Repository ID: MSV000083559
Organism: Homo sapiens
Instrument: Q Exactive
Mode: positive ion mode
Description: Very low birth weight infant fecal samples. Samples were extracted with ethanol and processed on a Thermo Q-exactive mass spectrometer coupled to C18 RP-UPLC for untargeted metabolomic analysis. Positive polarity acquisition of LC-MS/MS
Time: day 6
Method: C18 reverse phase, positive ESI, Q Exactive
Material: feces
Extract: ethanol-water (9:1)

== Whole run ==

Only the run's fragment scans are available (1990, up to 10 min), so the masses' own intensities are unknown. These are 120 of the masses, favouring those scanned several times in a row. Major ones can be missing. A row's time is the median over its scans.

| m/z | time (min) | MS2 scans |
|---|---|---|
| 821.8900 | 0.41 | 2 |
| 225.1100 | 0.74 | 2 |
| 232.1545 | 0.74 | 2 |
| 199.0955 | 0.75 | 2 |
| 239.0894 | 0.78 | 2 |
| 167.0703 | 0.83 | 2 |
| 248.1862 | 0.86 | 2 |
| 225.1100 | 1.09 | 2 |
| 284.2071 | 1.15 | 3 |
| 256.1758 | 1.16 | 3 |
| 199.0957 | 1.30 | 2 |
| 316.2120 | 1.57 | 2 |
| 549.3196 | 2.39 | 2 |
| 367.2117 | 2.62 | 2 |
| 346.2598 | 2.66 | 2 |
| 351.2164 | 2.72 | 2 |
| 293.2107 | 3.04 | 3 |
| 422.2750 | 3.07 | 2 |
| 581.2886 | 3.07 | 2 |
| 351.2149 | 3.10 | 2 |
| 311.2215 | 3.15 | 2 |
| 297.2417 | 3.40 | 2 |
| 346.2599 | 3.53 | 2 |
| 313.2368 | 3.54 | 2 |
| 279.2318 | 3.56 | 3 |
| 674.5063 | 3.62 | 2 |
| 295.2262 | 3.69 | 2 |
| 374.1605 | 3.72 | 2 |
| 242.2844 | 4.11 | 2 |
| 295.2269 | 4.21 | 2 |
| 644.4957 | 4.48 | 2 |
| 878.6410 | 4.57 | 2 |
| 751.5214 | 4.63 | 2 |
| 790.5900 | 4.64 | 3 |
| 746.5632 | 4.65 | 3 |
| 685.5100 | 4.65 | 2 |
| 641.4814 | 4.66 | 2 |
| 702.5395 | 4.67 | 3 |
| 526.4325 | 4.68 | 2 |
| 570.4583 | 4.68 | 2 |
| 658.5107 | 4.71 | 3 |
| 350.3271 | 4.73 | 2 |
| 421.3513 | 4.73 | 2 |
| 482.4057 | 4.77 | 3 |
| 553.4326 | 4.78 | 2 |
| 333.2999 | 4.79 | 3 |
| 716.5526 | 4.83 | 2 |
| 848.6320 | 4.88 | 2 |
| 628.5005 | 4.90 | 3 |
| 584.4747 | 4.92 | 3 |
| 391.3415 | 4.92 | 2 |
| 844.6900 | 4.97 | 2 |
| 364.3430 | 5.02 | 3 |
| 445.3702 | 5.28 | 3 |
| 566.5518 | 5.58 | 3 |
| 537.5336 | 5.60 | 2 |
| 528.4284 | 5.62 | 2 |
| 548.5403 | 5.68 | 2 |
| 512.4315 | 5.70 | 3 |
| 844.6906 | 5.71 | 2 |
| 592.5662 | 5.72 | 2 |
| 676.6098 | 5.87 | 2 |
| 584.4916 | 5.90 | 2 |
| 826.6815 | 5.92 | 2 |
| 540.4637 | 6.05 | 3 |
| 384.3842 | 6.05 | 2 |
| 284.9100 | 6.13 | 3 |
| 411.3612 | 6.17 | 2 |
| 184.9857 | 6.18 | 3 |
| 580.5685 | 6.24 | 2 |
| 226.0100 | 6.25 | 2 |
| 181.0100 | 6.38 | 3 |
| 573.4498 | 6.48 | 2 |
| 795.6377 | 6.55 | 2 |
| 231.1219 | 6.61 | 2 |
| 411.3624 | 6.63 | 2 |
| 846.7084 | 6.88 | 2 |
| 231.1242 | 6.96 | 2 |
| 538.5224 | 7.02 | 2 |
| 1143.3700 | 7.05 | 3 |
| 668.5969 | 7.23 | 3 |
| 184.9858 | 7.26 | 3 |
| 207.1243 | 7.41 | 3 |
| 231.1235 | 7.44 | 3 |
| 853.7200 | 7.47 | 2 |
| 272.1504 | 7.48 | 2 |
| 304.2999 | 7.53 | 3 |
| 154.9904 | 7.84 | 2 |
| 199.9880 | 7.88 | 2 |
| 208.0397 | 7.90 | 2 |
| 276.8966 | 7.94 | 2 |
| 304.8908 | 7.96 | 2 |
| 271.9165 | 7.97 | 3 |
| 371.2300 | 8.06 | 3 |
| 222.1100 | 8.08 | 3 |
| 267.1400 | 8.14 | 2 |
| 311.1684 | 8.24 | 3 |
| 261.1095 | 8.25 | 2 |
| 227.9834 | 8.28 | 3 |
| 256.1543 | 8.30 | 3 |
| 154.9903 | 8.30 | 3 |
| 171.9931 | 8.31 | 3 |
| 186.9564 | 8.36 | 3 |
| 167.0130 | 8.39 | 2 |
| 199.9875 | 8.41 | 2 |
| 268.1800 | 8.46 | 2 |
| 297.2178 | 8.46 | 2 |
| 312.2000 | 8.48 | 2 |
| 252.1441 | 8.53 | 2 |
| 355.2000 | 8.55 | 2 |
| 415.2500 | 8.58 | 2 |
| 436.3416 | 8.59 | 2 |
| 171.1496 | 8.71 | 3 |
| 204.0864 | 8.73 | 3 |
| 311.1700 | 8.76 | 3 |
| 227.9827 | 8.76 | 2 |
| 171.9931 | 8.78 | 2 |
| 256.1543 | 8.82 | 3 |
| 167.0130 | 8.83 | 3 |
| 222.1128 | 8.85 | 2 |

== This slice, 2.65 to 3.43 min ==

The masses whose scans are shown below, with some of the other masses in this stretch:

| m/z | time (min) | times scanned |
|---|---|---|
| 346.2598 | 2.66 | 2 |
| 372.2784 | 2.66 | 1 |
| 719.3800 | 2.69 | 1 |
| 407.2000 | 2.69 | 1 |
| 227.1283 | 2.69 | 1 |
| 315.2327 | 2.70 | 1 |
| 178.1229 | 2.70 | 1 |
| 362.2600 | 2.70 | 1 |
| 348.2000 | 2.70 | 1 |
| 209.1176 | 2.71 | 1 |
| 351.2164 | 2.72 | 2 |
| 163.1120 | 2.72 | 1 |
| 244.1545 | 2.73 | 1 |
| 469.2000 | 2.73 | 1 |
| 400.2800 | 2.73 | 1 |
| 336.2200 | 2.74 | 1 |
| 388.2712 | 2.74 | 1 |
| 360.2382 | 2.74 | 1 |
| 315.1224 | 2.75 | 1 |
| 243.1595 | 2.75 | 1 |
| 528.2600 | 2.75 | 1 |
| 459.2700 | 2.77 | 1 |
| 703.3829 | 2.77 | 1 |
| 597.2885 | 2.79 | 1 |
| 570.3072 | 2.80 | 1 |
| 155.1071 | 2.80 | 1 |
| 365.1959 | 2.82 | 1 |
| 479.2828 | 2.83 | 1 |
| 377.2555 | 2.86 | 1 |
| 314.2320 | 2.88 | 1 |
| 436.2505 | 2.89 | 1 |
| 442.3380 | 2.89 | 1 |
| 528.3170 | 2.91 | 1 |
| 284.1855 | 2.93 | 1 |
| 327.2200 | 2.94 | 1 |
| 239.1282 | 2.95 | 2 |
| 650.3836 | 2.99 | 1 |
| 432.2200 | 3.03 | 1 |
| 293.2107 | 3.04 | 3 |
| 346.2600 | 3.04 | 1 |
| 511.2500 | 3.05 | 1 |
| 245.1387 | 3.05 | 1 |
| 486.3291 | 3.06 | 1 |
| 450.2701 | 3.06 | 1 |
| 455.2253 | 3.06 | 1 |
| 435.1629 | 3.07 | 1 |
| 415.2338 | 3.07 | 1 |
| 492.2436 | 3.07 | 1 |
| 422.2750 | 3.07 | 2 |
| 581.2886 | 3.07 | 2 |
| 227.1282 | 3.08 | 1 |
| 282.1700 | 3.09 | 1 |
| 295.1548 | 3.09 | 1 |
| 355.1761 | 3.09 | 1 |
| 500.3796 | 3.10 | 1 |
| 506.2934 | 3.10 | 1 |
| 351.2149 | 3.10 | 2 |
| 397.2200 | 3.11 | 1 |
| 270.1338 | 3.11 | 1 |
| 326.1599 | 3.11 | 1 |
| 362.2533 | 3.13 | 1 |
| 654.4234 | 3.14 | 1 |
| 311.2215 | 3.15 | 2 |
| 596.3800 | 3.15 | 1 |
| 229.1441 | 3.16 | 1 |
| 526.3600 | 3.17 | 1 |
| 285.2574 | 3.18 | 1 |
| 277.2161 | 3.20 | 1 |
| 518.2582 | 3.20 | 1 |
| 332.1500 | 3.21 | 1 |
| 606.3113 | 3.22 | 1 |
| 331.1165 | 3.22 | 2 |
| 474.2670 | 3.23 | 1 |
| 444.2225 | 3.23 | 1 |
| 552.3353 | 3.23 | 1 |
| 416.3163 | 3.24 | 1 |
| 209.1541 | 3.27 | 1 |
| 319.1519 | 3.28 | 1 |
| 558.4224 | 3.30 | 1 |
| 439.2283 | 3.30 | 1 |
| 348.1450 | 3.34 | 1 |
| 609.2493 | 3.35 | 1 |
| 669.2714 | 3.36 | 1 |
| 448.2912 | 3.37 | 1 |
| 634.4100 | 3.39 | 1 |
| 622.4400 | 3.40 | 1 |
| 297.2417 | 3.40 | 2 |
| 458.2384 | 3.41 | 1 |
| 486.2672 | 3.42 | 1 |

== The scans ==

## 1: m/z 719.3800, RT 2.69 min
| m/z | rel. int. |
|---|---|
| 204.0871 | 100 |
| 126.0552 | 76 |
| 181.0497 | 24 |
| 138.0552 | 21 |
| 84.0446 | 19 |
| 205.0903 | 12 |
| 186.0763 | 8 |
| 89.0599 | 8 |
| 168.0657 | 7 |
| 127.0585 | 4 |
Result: Tentative composition C34H59N2O12S+. Estimated probability 0.50.
Peak formulas, by exact mass: m/z 84.0446 C4H6NO+; m/z 89.0599 C4H9O2+; m/z 126.0552 C6H8NO2+; m/z 138.0552 C7H8NO2+; m/z 168.0657 C8H10NO3+; m/z 181.0497 C9H9O4+; m/z 186.0763 C8H12NO4+; m/z 204.0871 C8H14NO5+

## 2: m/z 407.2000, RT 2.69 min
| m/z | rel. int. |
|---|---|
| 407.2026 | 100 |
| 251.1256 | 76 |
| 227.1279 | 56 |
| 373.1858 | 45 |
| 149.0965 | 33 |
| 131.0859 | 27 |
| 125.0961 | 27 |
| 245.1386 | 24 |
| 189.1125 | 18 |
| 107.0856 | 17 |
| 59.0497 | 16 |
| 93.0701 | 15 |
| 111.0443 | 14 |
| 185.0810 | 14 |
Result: Tentative composition C16H28N6NaO5+. This spectrum alone may not be enough to confirm it. Estimated probability 0.56.
Peak formulas, by exact mass: m/z 59.0497 C3H7O+; m/z 93.0701 C7H9+; m/z 107.0856 C8H11+; m/z 111.0443 C6H7O2+; m/z 125.0961 C8H13O+; m/z 131.0859 C10H11+; m/z 149.0965 C10H13O+; m/z 407.2026 precursor

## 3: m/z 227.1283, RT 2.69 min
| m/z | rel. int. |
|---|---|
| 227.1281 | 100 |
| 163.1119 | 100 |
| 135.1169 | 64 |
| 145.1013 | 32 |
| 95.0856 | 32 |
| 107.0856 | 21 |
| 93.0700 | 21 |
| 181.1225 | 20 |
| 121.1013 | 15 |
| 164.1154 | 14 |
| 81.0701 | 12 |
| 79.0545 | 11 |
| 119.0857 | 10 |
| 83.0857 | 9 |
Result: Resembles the [M+H]+ spectrum of Dodecanedioic acid (O=C(O)CCCCCCCCCCC(=O)O, m/z 231.1591); the precursor differs by -H4. 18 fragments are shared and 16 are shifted. So [M+H]+ of C12H18O4. Treat the relationship as a lead only.
Peak formulas, by exact mass: m/z 79.0545 C6H7+ (C6H12O4 lost); m/z 81.0701 C6H9+ (C6H10O4 lost); m/z 83.0857 C6H11+ (C6H8O4 lost); m/z 93.0700 C7H9+ (C5H10O4 lost); m/z 95.0856 C7H11+ (C5H8O4 lost); m/z 107.0856 C8H11+ (C4H8O4 lost); m/z 119.0857 C9H11+ (C3H8O4 lost); m/z 121.1013 C9H13+ (C3H6O4 lost); m/z 135.1169 C10H15+ (C2H4O4 lost); m/z 145.1013 C11H13+; m/z 163.1119 C11H15O+ (CH2O2 + H2O lost); m/z 181.1225 C11H17O2+ (CH2O2 lost); m/z 227.1281 precursor

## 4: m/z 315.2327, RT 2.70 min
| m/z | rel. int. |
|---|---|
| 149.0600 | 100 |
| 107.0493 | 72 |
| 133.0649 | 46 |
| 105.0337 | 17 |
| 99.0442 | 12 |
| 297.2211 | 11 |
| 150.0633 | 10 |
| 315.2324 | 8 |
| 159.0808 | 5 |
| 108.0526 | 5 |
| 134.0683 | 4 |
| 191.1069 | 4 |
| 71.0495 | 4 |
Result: Tentative composition C21H31O2+. This scan alone may not settle the call. Estimated probability 0.88.
Peak formulas, by exact mass: m/z 71.0495 C4H7O+; m/z 99.0442 C5H7O2+; m/z 105.0337 C7H5O+; m/z 107.0493 C7H7O+; m/z 133.0649 C9H9O+ (C12H22O lost); m/z 149.0600 C9H9O2+ (C12H22 lost); m/z 159.0808 C11H11O+ (C10H20O lost); m/z 191.1069 C12H15O2+ (C9H16 lost); m/z 297.2211 C21H29O+ (H2O lost); m/z 315.2324 precursor
Candidates for C21H30O2 [M+H]+, with the chance of each: 7-Dehydropregnenolone, CC(=O)C1CCC2C3=CC=C4CC(O)CCC4(C)C3CCC12C (0.22); something else (0.78)

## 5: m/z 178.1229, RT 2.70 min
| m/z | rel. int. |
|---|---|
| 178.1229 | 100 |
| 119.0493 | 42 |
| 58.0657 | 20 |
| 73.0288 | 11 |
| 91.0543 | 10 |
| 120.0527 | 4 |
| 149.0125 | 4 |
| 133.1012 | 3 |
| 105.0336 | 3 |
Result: Ion formula C11H16NO+; adduct and structure open. Estimated probability 1.00.
Peak formulas, by exact mass: m/z 58.0657 C3H8N+ (C8H8O lost); m/z 91.0543 C7H7+ (C4H9NO lost); m/z 105.0336 C7H5O+ (C4H11N lost); m/z 119.0493 C8H7O+ (C3H9N lost); m/z 133.1012 C10H13+ (CH3NO lost); m/z 178.1229 precursor
Candidates for C11H16NO [M]+, with the chance of each: (2-formylphenyl)methyl-trimethylazanium, C[N+](C)(C)Cc1ccccc1C=O (0.16); trimethyl(phenacyl)azanium, C[N+](C)(C)CC(=O)c1ccccc1 (0.09); (3-formylphenyl)methyl-trimethylazanium, C[N+](C)(C)Cc1cccc(C=O)c1 (0.06); something else (0.69)

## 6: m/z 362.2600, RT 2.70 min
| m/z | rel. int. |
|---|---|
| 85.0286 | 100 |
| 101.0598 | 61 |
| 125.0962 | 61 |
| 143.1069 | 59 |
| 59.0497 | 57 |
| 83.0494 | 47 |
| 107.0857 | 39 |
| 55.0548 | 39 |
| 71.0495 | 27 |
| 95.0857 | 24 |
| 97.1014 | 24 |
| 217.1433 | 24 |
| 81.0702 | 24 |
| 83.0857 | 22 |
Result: By mass alone: 107.0857 C8H11+, 97.1014 C7H13+, 95.0857 C7H11+, 85.0286 C4H5O2+, 83.0857 C6H11+, 81.0702 C6H9+, 59.0497 C3H7O+, 55.0548 C4H7+. No formula scored well. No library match.

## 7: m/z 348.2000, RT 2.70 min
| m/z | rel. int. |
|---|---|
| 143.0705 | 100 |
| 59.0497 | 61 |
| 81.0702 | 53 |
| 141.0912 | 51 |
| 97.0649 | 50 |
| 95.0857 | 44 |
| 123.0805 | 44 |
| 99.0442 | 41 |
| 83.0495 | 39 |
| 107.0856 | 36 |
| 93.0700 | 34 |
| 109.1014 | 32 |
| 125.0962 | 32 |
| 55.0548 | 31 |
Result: Tentative composition C16H30NO7+.
Peak formulas, by exact mass: m/z 55.0548 C4H7+; m/z 59.0497 C3H7O+; m/z 81.0702 C6H9+; m/z 83.0495 C5H7O+; m/z 93.0700 C7H9+; m/z 95.0857 C7H11+; m/z 97.0649 C6H9O+; m/z 99.0442 C5H7O2+; m/z 107.0856 C8H11+; m/z 109.1014 C8H13+; m/z 123.0805 C8H11O+; m/z 125.0962 C8H13O+; m/z 141.0912 C8H13O2+; m/z 143.0705 C7H11O3+

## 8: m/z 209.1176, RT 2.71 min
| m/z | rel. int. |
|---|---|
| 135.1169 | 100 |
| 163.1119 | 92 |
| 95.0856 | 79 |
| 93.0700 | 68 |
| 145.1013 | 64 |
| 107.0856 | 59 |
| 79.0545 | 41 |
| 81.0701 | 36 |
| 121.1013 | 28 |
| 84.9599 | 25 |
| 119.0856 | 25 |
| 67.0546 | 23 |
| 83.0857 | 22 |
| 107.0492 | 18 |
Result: Appears at about the same time as scan 3, and together they fit one molecule, C12H18O4, as [M+H]+ there and [M+H-H2O]+ here. The ion is then C12H17O3+.
Peak formulas, by exact mass: m/z 67.0546 C5H7+ (C7H10O3 lost); m/z 79.0545 C6H7+ (C6H10O3 lost); m/z 81.0701 C6H9+ (C6H8O3 lost); m/z 93.0700 C7H9+ (C5H8O3 lost); m/z 95.0856 C7H11+ (C5H6O3 lost); m/z 107.0492 C7H7O+ (C5H10O2 lost); m/z 107.0856 C8H11+ (C4H6O3 lost); m/z 119.0856 C9H11+ (C3H6O3 lost); m/z 121.1013 C9H13+ (C3H4O3 lost); m/z 135.1169 C10H15+ (C2H2O3 lost); m/z 145.1013 C11H13+ (CH2O2 + H2O lost); m/z 163.1119 C11H15O+ (CH2O2 lost)

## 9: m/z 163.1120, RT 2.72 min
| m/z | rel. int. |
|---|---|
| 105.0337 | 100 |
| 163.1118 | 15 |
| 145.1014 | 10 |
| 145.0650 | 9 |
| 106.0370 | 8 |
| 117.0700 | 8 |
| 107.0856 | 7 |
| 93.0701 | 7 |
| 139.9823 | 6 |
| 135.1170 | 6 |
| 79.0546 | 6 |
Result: Ion formula C11H15O+; adduct and structure open. Estimated probability 1.00.
Peak formulas, by exact mass: m/z 79.0546 C6H7+ (C5H8O lost); m/z 93.0701 C7H9+ (C4H6O lost); m/z 105.0337 C7H5O+ (C4H10 lost); m/z 107.0856 C8H11+ (C3H4O lost); m/z 117.0700 C9H9+ (C2H6O lost); m/z 135.1170 C10H15+ (CO lost); m/z 145.1014 C11H13+ (H2O lost); m/z 163.1118 precursor

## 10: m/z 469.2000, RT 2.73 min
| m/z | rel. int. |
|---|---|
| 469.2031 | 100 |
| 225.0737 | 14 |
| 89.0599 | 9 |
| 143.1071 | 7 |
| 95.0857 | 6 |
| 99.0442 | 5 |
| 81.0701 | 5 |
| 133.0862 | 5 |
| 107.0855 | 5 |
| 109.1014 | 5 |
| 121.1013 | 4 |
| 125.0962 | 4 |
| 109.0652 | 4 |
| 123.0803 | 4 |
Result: By mass alone: 121.1013 C9H13+, 109.1014 C8H13+, 107.0855 C8H11+, 95.0857 C7H11+, 89.0599 C4H9O2+, 81.0701 C6H9+. Often a marker: 89.0599 (polyethylene glycol unit); isomers are possible. Ranked ion formulas (unconfirmed): C22H33N2O7S+ 0.10. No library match.

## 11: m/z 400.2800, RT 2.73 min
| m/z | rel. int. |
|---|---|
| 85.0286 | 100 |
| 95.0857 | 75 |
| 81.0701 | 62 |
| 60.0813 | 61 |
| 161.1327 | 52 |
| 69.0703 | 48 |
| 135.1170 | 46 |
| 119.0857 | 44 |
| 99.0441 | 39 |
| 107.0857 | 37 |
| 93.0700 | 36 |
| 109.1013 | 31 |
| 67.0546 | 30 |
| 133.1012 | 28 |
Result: By mass alone: 161.1327 C12H17+, 135.1170 C10H15+, 133.1012 C10H13+, 119.0857 C9H11+, 109.1013 C8H13+, 107.0857 C8H11+, 95.0857 C7H11+, 93.0700 C7H9+, 85.0286 C4H5O2+, 81.0701 C6H9+, 69.0703 C5H9+, 67.0546 C5H7+, 60.0813 C3H10N+. Often a marker: 85.0286 (the acylcarnitine marker); isomers are possible. Ranked ion formulas (unconfirmed): C20H38N3O5+ 0.21. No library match.

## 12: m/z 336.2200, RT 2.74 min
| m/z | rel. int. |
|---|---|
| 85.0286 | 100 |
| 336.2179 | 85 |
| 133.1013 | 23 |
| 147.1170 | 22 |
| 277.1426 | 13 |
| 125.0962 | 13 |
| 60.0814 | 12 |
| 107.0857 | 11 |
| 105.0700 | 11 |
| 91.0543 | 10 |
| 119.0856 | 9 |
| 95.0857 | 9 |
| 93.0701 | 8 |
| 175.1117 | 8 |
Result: C19H30NO4+; most likely C19H29NO4 as [M+H]+. No structure assigned. Estimated probability 0.71.
Peak formulas, by exact mass: m/z 60.0814 C3H10N+; m/z 85.0286 C4H5O2+; m/z 91.0543 C7H7+; m/z 93.0701 C7H9+; m/z 95.0857 C7H11+; m/z 105.0700 C8H9+; m/z 107.0857 C8H11+; m/z 119.0856 C9H11+; m/z 125.0962 C8H13O+; m/z 133.1013 C10H13+; m/z 147.1170 C11H15+ (C8H15NO4 lost); m/z 175.1117 C12H15O+ (C7H15NO3 lost); m/z 277.1426 C16H21O4+ (C3H9N lost); m/z 336.2179 precursor

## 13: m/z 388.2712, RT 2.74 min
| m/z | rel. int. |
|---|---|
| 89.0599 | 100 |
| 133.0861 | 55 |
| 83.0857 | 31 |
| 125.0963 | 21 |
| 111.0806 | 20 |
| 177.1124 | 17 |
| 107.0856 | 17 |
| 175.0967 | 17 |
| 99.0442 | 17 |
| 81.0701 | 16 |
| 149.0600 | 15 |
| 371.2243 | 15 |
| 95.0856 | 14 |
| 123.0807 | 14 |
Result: By mass alone: 107.0856 C8H11+, 95.0856 C7H11+, 89.0599 C4H9O2+, 83.0857 C6H11+, 81.0701 C6H9+. Often a marker: 89.0599 (polyethylene glycol unit); isomers are possible. Ranked ion formulas (unconfirmed): C20H38NO6+ 0.39. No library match.

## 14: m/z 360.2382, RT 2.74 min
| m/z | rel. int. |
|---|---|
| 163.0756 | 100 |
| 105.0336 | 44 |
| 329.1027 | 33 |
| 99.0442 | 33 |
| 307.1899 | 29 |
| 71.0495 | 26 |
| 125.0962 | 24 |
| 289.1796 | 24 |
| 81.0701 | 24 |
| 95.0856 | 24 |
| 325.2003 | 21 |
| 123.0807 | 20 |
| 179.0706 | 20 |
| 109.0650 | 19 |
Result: Tentative composition C18H34NO6+. Estimated probability 0.55.
Peak formulas, by exact mass: m/z 71.0495 C4H7O+; m/z 81.0701 C6H9+; m/z 95.0856 C7H11+; m/z 99.0442 C5H7O2+; m/z 105.0336 C7H5O+; m/z 109.0650 C7H9O+; m/z 123.0807 C8H11O+; m/z 125.0962 C8H13O+; m/z 163.0756 C10H11O2+; m/z 179.0706 C10H11O3+; m/z 289.1796 C18H25O3+; m/z 307.1899 C18H27O4+ (2 H2O + NH3 lost); m/z 325.2003 C18H29O5+ (H2O + NH3 lost)

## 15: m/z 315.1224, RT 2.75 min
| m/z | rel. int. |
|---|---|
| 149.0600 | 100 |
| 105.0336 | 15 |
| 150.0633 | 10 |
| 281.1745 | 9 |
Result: [M+H]+ of C18H18O5, probably Diethylene glycol dibenzoate, O=C(OCCOCCOC(=O)c1ccccc1)c1ccccc1. Estimated probability 0.81.
Peak formulas, by exact mass: m/z 105.0336 C7H5O+ benzoyl; m/z 149.0600 C9H9O2+ (*CCOC(=O)c1ccccc1)
Candidates for C18H18O5 [M+H]+, with the chance of each: Diethylene glycol dibenzoate, O=C(OCCOCCOC(=O)c1ccccc1)c1ccccc1 (0.81); something else (0.19)

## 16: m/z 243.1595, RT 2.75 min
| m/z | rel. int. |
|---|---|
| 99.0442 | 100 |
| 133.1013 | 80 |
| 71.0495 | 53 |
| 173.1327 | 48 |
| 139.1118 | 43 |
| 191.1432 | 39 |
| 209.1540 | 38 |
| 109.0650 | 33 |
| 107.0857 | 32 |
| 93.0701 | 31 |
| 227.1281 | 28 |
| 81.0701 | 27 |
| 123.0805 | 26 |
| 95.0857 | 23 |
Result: C13H23O4+; most likely C13H22O4 as [M+H]+. No structure assigned. Estimated probability 0.89.
Peak formulas, by exact mass: m/z 71.0495 C4H7O+ (C9H16O3 lost); m/z 81.0701 C6H9+ (C7H14O4 lost); m/z 93.0701 C7H9+ (C6H14O4 lost); m/z 95.0857 C7H11+ (C6H12O4 lost); m/z 99.0442 C5H7O2+ (C8H16O2 lost); m/z 107.0857 C8H11+ (C5H12O4 lost); m/z 109.0650 C7H9O+ (C6H14O3 lost); m/z 123.0805 C8H11O+ (C5H12O3 lost); m/z 133.1013 C10H13+; m/z 139.1118 C9H15O+ (C4H8O3 lost); m/z 227.1281 C12H19O4+ (CH4 lost)

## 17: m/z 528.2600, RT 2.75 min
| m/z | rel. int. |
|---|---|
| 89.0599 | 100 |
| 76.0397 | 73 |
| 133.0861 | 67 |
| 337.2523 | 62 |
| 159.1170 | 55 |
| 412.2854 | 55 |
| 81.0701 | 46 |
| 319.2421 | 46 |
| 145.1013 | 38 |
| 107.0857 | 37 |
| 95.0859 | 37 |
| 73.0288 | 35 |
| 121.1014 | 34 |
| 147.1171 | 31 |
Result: Tentative composition C26H42NO8S+. This ion alone may not settle the call. Estimated probability 0.68.
Peak formulas, by exact mass: m/z 73.0288 C3H5O2+; m/z 76.0397 C2H6NO2+; m/z 81.0701 C6H9+; m/z 89.0599 C4H9O2+; m/z 95.0859 C7H11+; m/z 107.0857 C8H11+; m/z 121.1014 C9H13+; m/z 133.0861 C6H13O3+; m/z 145.1013 C11H13+; m/z 147.1171 C11H15+; m/z 159.1170 C12H15+; m/z 319.2421 C24H31+; m/z 337.2523 C24H33O+; m/z 412.2854 C23H40O6+•

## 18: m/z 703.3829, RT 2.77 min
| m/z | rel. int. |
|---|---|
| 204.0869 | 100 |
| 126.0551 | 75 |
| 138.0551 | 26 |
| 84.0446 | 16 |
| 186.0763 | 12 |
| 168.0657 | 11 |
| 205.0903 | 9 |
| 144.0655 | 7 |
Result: [M+H]+ of C34H58N2O11S; a weak lead is CC(=O)NC1C(OC2CCC3(C)C(C2)CC(O)C2C3CCC3(C)C(C(C)CCC(=O)NCCS(=O)(=O)O)CCC23)OC(CO)C(O)C1O or something close to it. Estimated probability 0.52.
Peak formulas, by exact mass: m/z 84.0446 C4H6NO+; m/z 126.0551 C6H8NO2+; m/z 138.0551 C7H8NO2+; m/z 144.0655 C6H10NO3+; m/z 168.0657 C8H10NO3+; m/z 186.0763 C8H12NO4+; m/z 204.0869 C8H14NO5+
Candidates for C34H58N2O11S [M+H]+, with the chance of each: CC(=O)NC1C(OC2CCC3(C)C(C2)CC(O)C2C3CCC3(C)C(C(C)CCC(=O)NCCS(=O)(=O)O)CCC23)OC(CO)C(O)C1O (0.36); CC(=O)NC1C(OC2CCC3(C)C(CCC4C3CC(O)C3(C)C(C(C)CCC(=O)NCCS(=O)(=O)O)CCC43)C2)OC(CO)C(O)C1O (0.10); CC(=O)NC1C(OC2CC3CC(O)CCC3(C)C3CCC4(C)C(C(C)CCC(=O)NCCS(=O)(=O)O)CCC4C23)OC(CO)C(O)C1O (in silico) (0.05); something else (0.49)

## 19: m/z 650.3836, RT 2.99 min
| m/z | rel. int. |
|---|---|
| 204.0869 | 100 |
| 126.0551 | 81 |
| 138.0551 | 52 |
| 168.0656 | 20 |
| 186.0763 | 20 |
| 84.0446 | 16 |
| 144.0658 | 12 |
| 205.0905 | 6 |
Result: By mass alone: 144.0658 C6H10NO3+, 84.0446 C4H6NO+. Often a marker: 84.0446 (glutamate or glutamine fragment); isomers are possible. No formula scored well. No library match.

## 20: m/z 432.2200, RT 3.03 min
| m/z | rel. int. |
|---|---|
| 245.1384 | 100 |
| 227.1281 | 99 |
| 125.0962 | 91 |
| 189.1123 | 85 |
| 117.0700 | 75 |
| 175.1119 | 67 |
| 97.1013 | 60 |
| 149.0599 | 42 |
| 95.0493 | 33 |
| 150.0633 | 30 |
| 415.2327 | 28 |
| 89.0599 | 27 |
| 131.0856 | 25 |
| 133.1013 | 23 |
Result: C20H34NO9+; most likely C20H30O9 as [M+NH4]+. No structure assigned. This scan alone may not settle the call. Estimated probability 0.74.
Peak formulas, by exact mass: m/z 89.0599 C4H9O2+; m/z 95.0493 C6H7O+; m/z 97.1013 C7H13+; m/z 117.0700 C9H9+; m/z 125.0962 C8H13O+; m/z 131.0856 C10H11+; m/z 133.1013 C10H13+; m/z 149.0599 C9H9O2+; m/z 175.1119 C12H15O+; m/z 189.1123 C9H17O4+; m/z 227.1281 C12H19O4+; m/z 245.1384 C12H21O5+ (C8H13NO4 lost)

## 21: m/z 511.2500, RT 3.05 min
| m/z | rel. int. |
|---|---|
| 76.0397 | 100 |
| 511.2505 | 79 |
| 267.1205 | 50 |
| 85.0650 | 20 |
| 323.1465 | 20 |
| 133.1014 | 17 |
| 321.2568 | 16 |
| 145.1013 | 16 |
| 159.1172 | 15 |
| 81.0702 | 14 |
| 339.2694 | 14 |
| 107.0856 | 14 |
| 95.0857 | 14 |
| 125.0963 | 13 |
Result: Tentative composition C24H40NaO10+. This ion alone may not settle the call. Estimated probability 0.80.
Peak formulas, by exact mass: m/z 81.0702 C6H9+; m/z 85.0650 C5H9O+; m/z 95.0857 C7H11+; m/z 107.0856 C8H11+; m/z 125.0963 C8H13O+; m/z 133.1014 C10H13+; m/z 145.1013 C11H13+; m/z 159.1172 C12H15+; m/z 267.1205 C12H20NaO5+; m/z 323.1465 C15H24NaO6+ (C9H16O4 lost); m/z 511.2505 precursor

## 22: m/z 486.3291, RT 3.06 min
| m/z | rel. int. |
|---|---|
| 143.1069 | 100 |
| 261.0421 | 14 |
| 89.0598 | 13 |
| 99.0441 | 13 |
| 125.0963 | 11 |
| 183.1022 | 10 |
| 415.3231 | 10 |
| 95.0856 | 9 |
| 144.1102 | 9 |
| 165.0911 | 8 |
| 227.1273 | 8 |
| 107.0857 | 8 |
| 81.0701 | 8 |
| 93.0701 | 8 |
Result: By mass alone: 107.0857 C8H11+, 95.0856 C7H11+, 93.0701 C7H9+, 89.0598 C4H9O2+, 81.0701 C6H9+. No formula scored well. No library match.

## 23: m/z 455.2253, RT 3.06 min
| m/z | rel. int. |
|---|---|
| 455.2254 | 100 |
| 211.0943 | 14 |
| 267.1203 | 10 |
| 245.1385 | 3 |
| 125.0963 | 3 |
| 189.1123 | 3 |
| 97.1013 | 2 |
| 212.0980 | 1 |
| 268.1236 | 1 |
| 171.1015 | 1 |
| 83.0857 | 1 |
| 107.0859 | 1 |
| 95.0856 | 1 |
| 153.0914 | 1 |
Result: Tentative composition C21H36NaO9+.
Peak formulas, by exact mass: m/z 83.0857 C6H11+; m/z 95.0856 C7H11+; m/z 97.1013 C7H13+; m/z 107.0859 C8H11+; m/z 125.0963 C8H13O+; m/z 153.0914 C9H13O2+; m/z 171.1015 C9H15O3+; m/z 189.1123 C9H17O4+; m/z 211.0943 C9H16NaO4+; m/z 245.1385 C12H21O5+; m/z 267.1203 C12H20NaO5+ (C9H16O4 lost); m/z 455.2254 precursor

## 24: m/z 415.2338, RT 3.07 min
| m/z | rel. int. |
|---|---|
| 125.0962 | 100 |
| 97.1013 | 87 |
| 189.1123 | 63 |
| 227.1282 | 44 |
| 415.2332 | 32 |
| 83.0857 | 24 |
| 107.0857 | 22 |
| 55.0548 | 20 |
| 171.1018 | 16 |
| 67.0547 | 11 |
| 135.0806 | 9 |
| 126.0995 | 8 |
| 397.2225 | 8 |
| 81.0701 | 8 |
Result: Ion formula C21H35O8+; adduct and structure open. Estimated probability 0.94.
Peak formulas, by exact mass: m/z 55.0548 C4H7+; m/z 67.0547 C5H7+; m/z 81.0701 C6H9+; m/z 83.0857 C6H11+; m/z 97.1013 C7H13+; m/z 107.0857 C8H11+; m/z 125.0962 C8H13O+; m/z 135.0806 C9H11O+; m/z 171.1018 C9H15O3+; m/z 189.1123 C9H17O4+; m/z 227.1282 C12H19O4+ (C9H16O4 lost); m/z 397.2225 C21H33O7+ (H2O lost); m/z 415.2332 precursor

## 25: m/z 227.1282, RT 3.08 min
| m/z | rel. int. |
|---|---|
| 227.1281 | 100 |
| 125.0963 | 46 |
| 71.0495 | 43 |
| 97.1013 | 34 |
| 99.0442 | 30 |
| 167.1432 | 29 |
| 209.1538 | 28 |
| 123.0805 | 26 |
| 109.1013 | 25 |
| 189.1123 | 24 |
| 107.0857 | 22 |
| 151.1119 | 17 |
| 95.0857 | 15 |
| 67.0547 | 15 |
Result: Ion formula C12H19O4+; adduct and structure open. Possibly formed in the source. Estimated probability 0.99.
Peak formulas, by exact mass: m/z 67.0547 C5H7+ (C7H12O4 lost); m/z 71.0495 C4H7O+ (C8H12O3 lost); m/z 95.0857 C7H11+ (C5H8O4 lost); m/z 97.1013 C7H13+ (C5H6O4 lost); m/z 99.0442 C5H7O2+ (C7H12O2 lost); m/z 107.0857 C8H11+ (C4H8O4 lost); m/z 109.1013 C8H13+ (C4H6O4 lost); m/z 123.0805 C8H11O+ (C4H8O3 lost); m/z 125.0963 C8H13O+ (C4H6O3 lost); m/z 151.1119 C10H15O+ (C2H4O3 lost); m/z 189.1123 C9H17O4+ (C3H2 lost); m/z 227.1281 precursor

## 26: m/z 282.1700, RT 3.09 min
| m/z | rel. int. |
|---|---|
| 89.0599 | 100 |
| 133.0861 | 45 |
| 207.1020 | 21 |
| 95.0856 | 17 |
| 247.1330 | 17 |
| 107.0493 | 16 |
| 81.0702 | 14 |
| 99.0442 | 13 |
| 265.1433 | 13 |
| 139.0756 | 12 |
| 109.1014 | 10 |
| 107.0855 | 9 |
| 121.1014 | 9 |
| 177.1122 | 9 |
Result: Ion formula C15H24NO4+; adduct and structure open. Estimated probability 1.00.
Peak formulas, by exact mass: m/z 81.0702 C6H9+; m/z 95.0856 C7H11+ (C8H13NO4 lost); m/z 99.0442 C5H7O2+ (C10H17NO2 lost); m/z 107.0493 C7H7O+ (C8H17NO3 lost); m/z 107.0855 C8H11+ (C7H13NO4 lost); m/z 109.1014 C8H13+ (C7H11NO4 lost); m/z 121.1014 C9H13+ (C6H11NO4 lost); m/z 139.0756 C8H11O2+ (C7H13NO2 lost); m/z 207.1020 C12H15O3+ (C3H9NO lost); m/z 247.1330 C15H19O3+ (H2O + NH3 lost); m/z 265.1433 C15H21O4+ (NH3 lost)

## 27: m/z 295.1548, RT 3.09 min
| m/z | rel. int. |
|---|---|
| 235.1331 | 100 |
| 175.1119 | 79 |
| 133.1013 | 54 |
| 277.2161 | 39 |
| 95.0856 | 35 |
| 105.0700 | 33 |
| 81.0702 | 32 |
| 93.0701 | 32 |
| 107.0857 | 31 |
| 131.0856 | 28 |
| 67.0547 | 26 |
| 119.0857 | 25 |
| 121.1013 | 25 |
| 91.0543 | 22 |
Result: C16H23O5+; most likely C16H22O5 as [M+H]+. No structure assigned. Estimated probability 0.94.
Peak formulas, by exact mass: m/z 67.0547 C5H7+; m/z 81.0702 C6H9+; m/z 91.0543 C7H7+; m/z 93.0701 C7H9+; m/z 95.0856 C7H11+; m/z 105.0700 C8H9+ (C8H14O5 lost); m/z 107.0857 C8H11+ (C8H12O5 lost); m/z 119.0857 C9H11+ (C7H12O5 lost); m/z 121.1013 C9H13+ (C7H10O5 lost); m/z 131.0856 C10H11+ (C6H12O5 lost); m/z 133.1013 C10H13+ (C6H10O5 lost); m/z 175.1119 C12H15O+ (C4H8O4 lost); m/z 235.1331 C14H19O3+ (C2H4O2 lost)

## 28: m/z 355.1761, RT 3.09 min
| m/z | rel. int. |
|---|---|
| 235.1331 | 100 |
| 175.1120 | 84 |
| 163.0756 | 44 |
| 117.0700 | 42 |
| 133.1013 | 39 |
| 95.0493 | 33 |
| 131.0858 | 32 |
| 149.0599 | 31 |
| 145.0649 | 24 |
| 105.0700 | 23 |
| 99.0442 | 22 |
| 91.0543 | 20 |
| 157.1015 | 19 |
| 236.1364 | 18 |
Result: C18H27O7+; most likely C18H26O7 as [M+H]+. No structure assigned. Estimated probability 0.95.
Peak formulas, by exact mass: m/z 91.0543 C7H7+; m/z 95.0493 C6H7O+; m/z 99.0442 C5H7O2+; m/z 105.0700 C8H9+; m/z 117.0700 C9H9+; m/z 131.0858 C10H11+; m/z 133.1013 C10H13+; m/z 145.0649 C10H9O+; m/z 149.0599 C9H9O2+; m/z 157.1015 C12H13+ (C6H14O7 lost); m/z 163.0756 C10H11O2+ (C8H16O5 lost); m/z 175.1120 C12H15O+ (C6H12O6 lost); m/z 235.1331 C14H19O3+ (C4H8O4 lost)

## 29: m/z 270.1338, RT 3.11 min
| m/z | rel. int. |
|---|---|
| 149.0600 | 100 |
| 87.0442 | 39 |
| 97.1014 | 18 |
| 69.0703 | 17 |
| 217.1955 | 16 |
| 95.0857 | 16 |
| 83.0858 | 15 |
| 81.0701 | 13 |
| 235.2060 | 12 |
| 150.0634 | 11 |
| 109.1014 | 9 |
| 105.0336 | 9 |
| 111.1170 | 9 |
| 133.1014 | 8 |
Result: C13H20NO5+; most likely C13H16O5 as [M+NH4]+. No structure assigned. Estimated probability 1.00. Likely class: Benzene and substituted derivatives.
Peak formulas, by exact mass: m/z 69.0703 C5H9+; m/z 81.0701 C6H9+ (C7H11NO5 lost); m/z 83.0858 C6H11+ (C7H9NO5 lost); m/z 87.0442 C4H7O2+ (C9H13NO3 lost); m/z 95.0857 C7H11+ (C6H9NO5 lost); m/z 97.1014 C7H13+ (C6H7NO5 lost); m/z 105.0336 C7H5O+ (C6H15NO4 lost); m/z 109.1014 C8H13+ (C5H7NO5 lost); m/z 111.1170 C8H15+ (C5H5NO5 lost); m/z 133.1014 C10H13+ (C3H7NO5 lost); m/z 149.0600 C9H9O2+ (C4H11NO3 lost)
Candidates for C13H16O5 [M+NH4]+, with the chance of each: 2-(2-acetyloxyethoxy)ethyl benzoate, CC(=O)OCCOCCOC(=O)c1ccccc1 (in silico) (0.15); 2-hydroxyethyl 2-(2-phenyl-1,3-dioxolan-2-yl)acetate, O=C(CC1(c2ccccc2)OCCO1)OCCO (0.09); something else (0.76)

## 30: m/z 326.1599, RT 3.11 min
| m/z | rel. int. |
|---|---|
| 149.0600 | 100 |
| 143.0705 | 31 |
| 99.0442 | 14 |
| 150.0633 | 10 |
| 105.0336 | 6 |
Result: C16H24NO6+; most likely C16H20O6 as [M+NH4]+. No structure assigned. Estimated probability 0.99.
Peak formulas, by exact mass: m/z 99.0442 C5H7O2+; m/z 105.0336 C7H5O+; m/z 143.0705 C7H11O3+ (C9H13NO3 lost); m/z 149.0600 C9H9O2+ (C7H15NO4 lost)
Candidates for C16H20O6 [M+NH4]+, with the chance of each: CC(=O)CCC(=O)OCCOCCOC(=O)c1ccccc1 (in silico) (0.20); something else (0.80)

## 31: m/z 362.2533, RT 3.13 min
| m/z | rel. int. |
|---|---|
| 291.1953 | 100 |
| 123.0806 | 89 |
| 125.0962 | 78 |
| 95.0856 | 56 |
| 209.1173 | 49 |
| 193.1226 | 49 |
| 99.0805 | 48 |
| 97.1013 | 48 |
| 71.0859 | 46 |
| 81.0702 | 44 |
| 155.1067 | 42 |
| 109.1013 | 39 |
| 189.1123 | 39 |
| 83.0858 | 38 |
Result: C18H36NO6+; most likely C18H32O6 as [M+NH4]+. No structure assigned. Estimated probability 1.00.
Peak formulas, by exact mass: m/z 71.0859 C5H11+; m/z 81.0702 C6H9+; m/z 83.0858 C6H11+; m/z 95.0856 C7H11+; m/z 97.1013 C7H13+; m/z 99.0805 C6H11O+; m/z 109.1013 C8H13+; m/z 123.0806 C8H11O+; m/z 125.0962 C8H13O+; m/z 155.1067 C9H15O2+; m/z 189.1123 C9H17O4+ (C9H19NO2 lost); m/z 193.1226 C12H17O2+; m/z 291.1953 C18H27O3+

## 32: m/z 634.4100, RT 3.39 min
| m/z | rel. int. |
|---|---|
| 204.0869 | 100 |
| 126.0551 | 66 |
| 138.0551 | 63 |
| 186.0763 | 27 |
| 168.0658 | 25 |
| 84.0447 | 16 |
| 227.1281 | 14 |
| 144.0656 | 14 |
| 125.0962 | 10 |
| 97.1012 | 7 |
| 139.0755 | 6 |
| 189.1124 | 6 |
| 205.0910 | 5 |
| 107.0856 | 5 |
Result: By mass alone: 144.0656 C6H10NO3+, 107.0856 C8H11+, 97.1012 C7H13+, 84.0447 C4H6NO+. Often a marker: 84.0447 (glutamate or glutamine fragment); isomers are possible. Ranked ion formulas (unconfirmed): C39H56NO6+ 0.21. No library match.

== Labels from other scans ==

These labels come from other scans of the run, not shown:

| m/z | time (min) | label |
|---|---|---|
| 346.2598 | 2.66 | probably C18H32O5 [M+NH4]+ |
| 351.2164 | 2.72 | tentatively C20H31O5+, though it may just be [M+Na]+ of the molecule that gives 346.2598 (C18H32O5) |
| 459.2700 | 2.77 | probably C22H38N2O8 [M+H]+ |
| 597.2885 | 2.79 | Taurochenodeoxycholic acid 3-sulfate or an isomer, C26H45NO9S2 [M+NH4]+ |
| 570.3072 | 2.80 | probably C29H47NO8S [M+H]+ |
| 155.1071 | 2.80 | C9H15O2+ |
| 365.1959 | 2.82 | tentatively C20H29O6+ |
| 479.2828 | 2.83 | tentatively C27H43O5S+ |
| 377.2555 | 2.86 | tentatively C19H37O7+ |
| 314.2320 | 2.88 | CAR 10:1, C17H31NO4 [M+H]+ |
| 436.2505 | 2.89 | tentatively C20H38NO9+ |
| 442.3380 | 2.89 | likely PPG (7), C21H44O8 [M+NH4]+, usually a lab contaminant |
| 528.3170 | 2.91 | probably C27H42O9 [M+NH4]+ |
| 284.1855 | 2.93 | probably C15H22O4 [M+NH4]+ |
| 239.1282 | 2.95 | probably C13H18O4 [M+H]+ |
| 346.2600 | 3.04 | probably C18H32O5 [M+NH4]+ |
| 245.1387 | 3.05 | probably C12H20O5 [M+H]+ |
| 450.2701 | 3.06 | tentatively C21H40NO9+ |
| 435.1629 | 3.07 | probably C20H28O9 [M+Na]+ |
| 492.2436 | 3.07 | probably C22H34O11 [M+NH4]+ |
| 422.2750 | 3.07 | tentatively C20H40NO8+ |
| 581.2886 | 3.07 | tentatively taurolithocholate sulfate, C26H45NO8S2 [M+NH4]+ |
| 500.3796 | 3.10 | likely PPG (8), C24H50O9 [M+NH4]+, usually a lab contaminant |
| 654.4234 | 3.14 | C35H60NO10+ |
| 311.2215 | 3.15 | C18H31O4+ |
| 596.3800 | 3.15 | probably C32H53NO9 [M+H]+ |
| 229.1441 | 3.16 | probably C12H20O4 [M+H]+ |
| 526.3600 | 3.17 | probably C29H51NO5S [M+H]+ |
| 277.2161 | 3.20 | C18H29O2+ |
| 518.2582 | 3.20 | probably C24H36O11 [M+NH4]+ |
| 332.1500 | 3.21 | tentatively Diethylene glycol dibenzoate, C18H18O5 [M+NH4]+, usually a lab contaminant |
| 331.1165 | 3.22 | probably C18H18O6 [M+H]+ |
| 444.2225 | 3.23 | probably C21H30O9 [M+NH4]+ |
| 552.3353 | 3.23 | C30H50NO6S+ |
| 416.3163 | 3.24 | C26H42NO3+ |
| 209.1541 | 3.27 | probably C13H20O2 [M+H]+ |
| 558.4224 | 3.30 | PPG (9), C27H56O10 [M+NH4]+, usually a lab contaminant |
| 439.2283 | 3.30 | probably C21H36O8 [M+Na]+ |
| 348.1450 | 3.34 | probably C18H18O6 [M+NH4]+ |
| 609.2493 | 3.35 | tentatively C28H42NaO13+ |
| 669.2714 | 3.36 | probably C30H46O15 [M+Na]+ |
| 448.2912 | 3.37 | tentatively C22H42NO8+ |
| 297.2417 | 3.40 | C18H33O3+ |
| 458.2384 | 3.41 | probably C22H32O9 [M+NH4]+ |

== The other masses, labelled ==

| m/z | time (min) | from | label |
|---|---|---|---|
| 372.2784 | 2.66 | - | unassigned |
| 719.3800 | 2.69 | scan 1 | tentatively C34H59N2O12S+ |
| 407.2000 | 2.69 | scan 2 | tentatively C16H28N6NaO5+ |
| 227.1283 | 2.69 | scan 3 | probably C12H18O4 [M+H]+ |
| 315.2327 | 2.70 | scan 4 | tentatively C21H31O2+ |
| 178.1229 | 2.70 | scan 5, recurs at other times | C11H16NO+ (perhaps background, or a peak's tail) |
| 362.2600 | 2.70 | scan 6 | unassigned |
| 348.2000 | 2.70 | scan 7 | tentatively C16H30NO7+ |
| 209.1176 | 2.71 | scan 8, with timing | probably [M+H-H2O]+ of the molecule that gives 227.1283 (C12H18O4) |
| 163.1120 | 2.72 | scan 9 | C11H15O+ |
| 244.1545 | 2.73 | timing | probably [M+NH4]+ of the molecule that gives 227.1283 (C12H18O4) |
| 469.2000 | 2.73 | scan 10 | unassigned |
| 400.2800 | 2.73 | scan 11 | unassigned |
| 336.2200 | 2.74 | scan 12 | probably C19H29NO4 [M+H]+ |
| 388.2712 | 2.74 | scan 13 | unassigned |
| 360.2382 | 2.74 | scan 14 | tentatively C18H34NO6+ |
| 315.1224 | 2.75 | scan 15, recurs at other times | likely Diethylene glycol dibenzoate, C18H18O5 [M+H]+, usually a lab contaminant (perhaps background, or a peak's tail) |
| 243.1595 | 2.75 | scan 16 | probably C13H22O4 [M+H]+ |
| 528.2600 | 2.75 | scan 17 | tentatively C26H42NO8S+ |
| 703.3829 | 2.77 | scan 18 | tentatively CC(=O)NC1C(OC2CCC3(C)C(C2)CC(O)C2C3CCC3(C)C(C(C)CCC(=O)NCCS(=O)(=O)O)CCC23)OC(CO)C(O)C1O or an isomer, C34H58N2O11S [M+H]+ |
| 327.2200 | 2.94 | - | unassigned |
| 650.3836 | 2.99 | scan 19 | unassigned |
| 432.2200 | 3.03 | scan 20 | probably C20H30O9 [M+NH4]+ |
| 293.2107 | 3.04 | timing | probably [M+H-2H2O]+ of the molecule that gives 346.2600 (C18H32O5) |
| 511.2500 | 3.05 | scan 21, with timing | probably [2M+Na]+ of the molecule that gives 245.1387 (C12H20O5) |
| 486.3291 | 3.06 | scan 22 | unassigned |
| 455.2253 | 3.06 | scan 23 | tentatively C21H36NaO9+ |
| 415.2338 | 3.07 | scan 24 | C21H35O8+ |
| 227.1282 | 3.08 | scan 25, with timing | probably [M+H-H2O]+ of the molecule that gives 245.1387 (C12H20O5) |
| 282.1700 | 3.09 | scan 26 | C15H24NO4+ |
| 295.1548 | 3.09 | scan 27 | probably C16H22O5 [M+H]+ |
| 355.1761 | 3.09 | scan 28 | probably C18H26O7 [M+H]+ |
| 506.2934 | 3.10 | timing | probably [2M+NH4]+ of the molecule that gives 245.1387 (C12H20O5) |
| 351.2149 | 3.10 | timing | probably [M+Na]+ of the molecule that gives 346.2600 (C18H32O5) |
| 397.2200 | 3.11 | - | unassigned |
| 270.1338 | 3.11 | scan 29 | probably C13H16O5 [M+NH4]+ |
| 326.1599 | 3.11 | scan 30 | probably C16H20O6 [M+NH4]+ |
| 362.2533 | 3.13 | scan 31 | probably C18H32O6 [M+NH4]+ |
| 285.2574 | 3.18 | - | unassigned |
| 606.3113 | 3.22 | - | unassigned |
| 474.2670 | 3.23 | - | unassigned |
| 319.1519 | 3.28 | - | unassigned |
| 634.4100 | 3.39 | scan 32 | unassigned |
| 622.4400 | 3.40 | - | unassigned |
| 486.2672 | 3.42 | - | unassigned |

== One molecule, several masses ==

- At 2.69 min, 3 masses probably come from one molecule, C12H18O4: 227.1283 [M+H]+, 244.1545 [M+NH4]+ and 209.1176 [M+H-H2O]+.
- At 3.04 min, 3 masses probably come from one molecule, C18H32O5: 346.2600 [M+NH4]+, 351.2149 [M+Na]+ and 293.2107 [M+H-2H2O]+.
- At 3.05 min, 4 masses probably come from one molecule, C12H20O5: 245.1387 [M+H]+, 227.1282 [M+H-H2O]+, 511.2500 [2M+Na]+ and 506.2934 [2M+NH4]+.